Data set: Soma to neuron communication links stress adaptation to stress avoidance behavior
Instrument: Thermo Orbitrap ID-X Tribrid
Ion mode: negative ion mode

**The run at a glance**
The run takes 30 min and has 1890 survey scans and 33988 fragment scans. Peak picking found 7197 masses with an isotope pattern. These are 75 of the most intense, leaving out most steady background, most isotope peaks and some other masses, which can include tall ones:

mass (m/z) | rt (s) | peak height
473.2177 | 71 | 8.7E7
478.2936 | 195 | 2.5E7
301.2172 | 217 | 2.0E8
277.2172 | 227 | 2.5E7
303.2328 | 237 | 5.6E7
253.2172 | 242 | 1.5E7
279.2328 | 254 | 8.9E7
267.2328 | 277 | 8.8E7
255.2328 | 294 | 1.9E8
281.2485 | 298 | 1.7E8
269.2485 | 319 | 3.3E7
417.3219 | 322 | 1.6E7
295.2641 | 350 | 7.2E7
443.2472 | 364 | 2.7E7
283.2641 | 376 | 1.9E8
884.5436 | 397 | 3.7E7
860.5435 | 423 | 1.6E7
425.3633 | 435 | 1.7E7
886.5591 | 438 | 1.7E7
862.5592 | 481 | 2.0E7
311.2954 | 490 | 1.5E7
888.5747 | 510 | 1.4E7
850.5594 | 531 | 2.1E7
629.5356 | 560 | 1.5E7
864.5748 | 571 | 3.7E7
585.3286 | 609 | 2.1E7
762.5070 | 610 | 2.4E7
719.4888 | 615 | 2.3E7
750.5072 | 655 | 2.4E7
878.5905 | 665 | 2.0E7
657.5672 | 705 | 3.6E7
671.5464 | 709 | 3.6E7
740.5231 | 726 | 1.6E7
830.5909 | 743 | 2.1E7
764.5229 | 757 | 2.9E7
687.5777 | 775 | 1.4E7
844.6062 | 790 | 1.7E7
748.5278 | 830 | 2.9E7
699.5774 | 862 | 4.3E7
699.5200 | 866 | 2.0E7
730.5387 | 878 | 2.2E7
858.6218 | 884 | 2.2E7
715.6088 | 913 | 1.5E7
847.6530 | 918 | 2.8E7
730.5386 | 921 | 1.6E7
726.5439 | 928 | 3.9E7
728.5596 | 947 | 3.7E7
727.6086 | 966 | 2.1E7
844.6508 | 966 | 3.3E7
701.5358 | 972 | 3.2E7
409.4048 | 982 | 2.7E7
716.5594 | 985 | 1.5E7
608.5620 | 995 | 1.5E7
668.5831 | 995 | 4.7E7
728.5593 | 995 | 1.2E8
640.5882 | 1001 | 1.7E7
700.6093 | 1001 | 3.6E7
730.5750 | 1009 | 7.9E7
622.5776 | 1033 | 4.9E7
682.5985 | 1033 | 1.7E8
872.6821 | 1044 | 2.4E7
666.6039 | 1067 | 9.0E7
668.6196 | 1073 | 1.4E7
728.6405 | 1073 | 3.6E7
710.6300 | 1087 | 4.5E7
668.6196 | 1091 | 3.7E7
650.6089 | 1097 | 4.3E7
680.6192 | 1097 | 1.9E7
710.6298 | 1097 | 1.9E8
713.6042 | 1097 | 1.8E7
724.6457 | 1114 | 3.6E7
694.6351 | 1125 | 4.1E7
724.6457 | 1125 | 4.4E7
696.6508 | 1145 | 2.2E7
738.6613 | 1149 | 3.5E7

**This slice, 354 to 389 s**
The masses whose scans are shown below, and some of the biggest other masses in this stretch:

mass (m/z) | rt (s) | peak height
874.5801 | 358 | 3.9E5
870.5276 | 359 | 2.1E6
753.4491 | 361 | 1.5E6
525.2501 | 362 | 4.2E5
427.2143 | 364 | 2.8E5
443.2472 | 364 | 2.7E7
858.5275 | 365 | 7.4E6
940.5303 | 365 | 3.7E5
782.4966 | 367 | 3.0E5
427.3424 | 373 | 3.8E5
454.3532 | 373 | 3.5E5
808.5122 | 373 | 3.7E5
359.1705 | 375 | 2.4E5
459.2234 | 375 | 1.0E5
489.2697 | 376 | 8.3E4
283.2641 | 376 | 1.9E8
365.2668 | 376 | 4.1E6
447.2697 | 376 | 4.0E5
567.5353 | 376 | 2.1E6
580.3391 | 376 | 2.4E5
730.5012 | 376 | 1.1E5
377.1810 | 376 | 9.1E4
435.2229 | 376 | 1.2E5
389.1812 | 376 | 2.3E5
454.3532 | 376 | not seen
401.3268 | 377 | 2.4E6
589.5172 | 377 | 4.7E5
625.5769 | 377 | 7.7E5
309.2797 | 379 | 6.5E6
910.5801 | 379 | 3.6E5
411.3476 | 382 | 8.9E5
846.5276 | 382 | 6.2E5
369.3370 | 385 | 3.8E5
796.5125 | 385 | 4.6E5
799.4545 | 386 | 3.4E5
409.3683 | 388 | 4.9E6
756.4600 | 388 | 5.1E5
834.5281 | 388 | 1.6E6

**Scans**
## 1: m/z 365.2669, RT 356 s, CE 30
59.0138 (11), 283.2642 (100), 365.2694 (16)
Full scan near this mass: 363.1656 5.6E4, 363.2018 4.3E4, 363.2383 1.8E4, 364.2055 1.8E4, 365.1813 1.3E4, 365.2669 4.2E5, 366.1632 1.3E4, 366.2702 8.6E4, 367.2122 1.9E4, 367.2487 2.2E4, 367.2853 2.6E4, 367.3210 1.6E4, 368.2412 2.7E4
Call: Formula candidates: C20H36F3O2-, score 0.30.

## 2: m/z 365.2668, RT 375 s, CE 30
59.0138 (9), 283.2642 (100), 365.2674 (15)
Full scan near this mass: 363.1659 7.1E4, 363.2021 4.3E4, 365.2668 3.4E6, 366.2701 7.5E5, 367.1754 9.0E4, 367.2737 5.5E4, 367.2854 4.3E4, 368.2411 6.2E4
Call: Best ion formula, uncertain: C20H38NaO4-. Another ion of the same compound would help confirm this. (p = 0.80)

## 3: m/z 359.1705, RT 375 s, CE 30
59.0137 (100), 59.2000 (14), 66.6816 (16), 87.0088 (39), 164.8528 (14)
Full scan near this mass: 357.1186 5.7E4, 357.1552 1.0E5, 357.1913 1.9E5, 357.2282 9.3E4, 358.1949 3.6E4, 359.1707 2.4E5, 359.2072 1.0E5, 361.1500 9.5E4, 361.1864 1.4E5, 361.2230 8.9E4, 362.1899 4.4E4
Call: Peaks explained: 87.0088 C3H3O3-, 59.0137 C2H3O2-. Composition C17H27O8-; not identified further. (p = 0.97)

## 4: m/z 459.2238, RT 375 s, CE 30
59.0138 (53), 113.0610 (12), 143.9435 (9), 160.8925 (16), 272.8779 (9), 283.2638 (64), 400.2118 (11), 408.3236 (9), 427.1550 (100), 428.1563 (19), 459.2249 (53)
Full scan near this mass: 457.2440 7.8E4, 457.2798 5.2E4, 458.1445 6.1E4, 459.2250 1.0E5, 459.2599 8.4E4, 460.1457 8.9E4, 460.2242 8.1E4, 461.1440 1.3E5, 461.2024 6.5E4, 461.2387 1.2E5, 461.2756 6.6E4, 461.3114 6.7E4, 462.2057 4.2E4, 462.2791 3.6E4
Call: Not annotated.

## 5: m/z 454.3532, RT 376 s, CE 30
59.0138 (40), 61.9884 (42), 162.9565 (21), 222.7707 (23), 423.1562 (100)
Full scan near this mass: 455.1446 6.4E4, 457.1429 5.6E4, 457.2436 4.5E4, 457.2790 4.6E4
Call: Best ion formula, uncertain: C26H48NO5-. A better scan would help confirm this. Some main peaks are unassigned, so the spectrum may be mixed.

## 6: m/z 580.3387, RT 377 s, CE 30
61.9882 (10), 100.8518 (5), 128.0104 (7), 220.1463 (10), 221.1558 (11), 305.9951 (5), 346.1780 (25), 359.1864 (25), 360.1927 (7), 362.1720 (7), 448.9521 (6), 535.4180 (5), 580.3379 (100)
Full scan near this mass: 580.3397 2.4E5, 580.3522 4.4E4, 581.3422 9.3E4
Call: Assigned ions: 359.1864 C21H27O5-, 346.1780 C18H24N3O4-, 220.1463 C12H18N3O-. Best ion formula, uncertain: C33H46N3O6-. (p = 0.81)

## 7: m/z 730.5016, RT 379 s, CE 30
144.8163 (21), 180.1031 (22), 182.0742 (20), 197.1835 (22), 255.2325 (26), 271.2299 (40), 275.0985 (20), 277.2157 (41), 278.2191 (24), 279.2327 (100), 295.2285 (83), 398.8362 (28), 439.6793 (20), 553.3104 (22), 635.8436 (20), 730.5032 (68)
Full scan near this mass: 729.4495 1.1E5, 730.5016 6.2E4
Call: Composition C39H73NO9P-; not identified further. (p = 0.93) Class: Glycerophospholipids.

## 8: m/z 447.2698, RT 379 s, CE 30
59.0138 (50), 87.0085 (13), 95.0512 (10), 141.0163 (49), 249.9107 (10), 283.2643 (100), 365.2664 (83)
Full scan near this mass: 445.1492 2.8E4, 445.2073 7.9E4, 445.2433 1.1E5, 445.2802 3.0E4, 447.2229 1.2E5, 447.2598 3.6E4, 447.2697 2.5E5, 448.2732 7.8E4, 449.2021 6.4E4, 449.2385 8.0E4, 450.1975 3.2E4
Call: Formula candidates: C21H39N2O8-, score 0.16.

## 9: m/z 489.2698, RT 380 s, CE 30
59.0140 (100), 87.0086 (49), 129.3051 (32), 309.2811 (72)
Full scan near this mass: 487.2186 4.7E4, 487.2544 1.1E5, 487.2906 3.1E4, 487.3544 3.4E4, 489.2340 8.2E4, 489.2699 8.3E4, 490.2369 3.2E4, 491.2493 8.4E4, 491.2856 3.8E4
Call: Best ion formula, uncertain: C24H41O10-. Another ion of the same compound would help confirm this. (p = 0.79)

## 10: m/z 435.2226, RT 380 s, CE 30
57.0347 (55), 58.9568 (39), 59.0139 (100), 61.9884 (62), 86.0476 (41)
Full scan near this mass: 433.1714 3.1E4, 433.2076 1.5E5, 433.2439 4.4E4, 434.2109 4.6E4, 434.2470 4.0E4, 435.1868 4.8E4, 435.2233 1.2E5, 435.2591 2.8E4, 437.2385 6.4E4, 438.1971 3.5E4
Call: Best ion formula, uncertain: C20H35O10-. (p = 0.64)

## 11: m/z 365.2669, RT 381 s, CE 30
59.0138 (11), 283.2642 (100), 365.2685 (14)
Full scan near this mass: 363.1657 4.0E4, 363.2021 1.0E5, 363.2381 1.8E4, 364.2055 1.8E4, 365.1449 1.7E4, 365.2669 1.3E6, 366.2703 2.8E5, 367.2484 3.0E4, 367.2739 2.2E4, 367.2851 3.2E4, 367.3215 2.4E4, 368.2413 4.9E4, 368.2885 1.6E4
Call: Best ion formula, uncertain: C20H38NaO4-. Another ion of the same compound would help confirm this. (p = 0.87)

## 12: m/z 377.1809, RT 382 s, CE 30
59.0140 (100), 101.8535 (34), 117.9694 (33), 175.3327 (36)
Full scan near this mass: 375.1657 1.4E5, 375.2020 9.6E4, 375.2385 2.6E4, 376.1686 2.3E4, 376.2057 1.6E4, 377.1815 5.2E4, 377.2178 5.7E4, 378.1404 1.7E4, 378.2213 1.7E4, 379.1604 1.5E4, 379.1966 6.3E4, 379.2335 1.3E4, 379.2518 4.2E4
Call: Best ion formula, uncertain: C17H29O9-. Some main peaks are unassigned, so the spectrum may be mixed. The spectrum may be mixed.

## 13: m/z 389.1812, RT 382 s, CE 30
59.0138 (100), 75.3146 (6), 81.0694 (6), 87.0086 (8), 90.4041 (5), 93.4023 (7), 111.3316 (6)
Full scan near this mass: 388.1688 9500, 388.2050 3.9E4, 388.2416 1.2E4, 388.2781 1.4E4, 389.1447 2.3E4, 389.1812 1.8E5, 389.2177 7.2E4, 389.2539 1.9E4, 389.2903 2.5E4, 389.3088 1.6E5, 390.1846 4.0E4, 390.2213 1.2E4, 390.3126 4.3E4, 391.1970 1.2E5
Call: Composition C18H29O9-; not identified further. (p = 0.98) The spectrum may be mixed.

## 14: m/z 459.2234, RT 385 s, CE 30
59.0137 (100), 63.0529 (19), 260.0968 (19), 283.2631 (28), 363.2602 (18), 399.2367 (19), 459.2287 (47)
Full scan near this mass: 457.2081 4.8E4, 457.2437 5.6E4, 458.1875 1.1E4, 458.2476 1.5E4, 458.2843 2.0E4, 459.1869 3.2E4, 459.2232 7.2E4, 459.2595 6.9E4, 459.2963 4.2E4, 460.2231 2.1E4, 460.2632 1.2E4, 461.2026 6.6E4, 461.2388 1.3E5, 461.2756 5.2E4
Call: Composition C22H35O10-; not identified further. A better scan would help confirm this. The spectrum may be mixed.

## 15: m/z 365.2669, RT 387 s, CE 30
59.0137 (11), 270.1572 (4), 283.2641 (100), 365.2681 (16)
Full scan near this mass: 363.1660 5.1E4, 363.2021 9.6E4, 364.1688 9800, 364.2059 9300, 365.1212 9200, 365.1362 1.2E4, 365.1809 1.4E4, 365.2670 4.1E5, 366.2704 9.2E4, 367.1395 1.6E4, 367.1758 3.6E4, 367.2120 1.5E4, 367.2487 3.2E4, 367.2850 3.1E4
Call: Assigned product ions: 283.2641 C18H35O2-, 59.0137 C2H3O2-. Best ion formula, uncertain: C22H37O4-. (p = 0.65)

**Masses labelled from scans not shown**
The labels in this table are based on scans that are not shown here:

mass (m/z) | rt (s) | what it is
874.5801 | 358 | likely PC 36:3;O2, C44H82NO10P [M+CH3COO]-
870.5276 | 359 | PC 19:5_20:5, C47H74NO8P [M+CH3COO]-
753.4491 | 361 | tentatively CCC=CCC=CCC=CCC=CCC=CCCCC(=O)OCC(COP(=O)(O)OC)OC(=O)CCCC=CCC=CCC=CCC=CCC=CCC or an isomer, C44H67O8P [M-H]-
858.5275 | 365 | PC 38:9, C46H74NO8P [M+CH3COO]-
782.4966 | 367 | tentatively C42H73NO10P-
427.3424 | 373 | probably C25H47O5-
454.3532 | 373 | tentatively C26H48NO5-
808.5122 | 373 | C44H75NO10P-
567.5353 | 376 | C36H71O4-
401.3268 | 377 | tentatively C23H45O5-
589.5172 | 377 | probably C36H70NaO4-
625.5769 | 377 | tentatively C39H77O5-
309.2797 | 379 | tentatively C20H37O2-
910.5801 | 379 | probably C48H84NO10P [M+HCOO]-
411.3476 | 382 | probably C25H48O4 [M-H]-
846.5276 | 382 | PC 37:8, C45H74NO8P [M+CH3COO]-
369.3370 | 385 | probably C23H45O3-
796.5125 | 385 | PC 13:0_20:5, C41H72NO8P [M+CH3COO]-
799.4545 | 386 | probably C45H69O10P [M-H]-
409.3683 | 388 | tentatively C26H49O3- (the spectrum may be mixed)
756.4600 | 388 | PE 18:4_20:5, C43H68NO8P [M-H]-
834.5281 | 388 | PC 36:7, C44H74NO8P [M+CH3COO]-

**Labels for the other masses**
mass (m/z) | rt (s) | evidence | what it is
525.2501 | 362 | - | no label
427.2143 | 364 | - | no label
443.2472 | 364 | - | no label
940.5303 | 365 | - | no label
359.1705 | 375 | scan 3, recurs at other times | C17H27O8- (perhaps background, or a peak's tail)
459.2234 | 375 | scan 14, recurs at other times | probably C22H35O10- (the spectrum may be mixed) (perhaps background, or a peak's tail)
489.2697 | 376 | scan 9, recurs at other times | tentatively C24H41O10- (perhaps background, or a peak's tail)
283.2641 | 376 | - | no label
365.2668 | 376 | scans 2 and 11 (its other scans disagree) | tentatively C20H38NaO4-
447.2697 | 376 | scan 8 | no label
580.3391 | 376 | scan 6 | tentatively C33H46N3O6-
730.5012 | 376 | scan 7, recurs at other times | C39H73NO9P- (perhaps background, or a peak's tail)
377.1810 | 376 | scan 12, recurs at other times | tentatively C17H29O9- (the spectrum may be mixed) (perhaps background, or a peak's tail)
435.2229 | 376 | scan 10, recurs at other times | tentatively C20H35O10- (perhaps background, or a peak's tail)
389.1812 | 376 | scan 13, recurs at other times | C18H29O9- (the spectrum may be mixed) (perhaps background, or a peak's tail)
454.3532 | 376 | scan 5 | tentatively C26H48NO5- (the spectrum may be mixed) (not in the survey scan, so doubtful)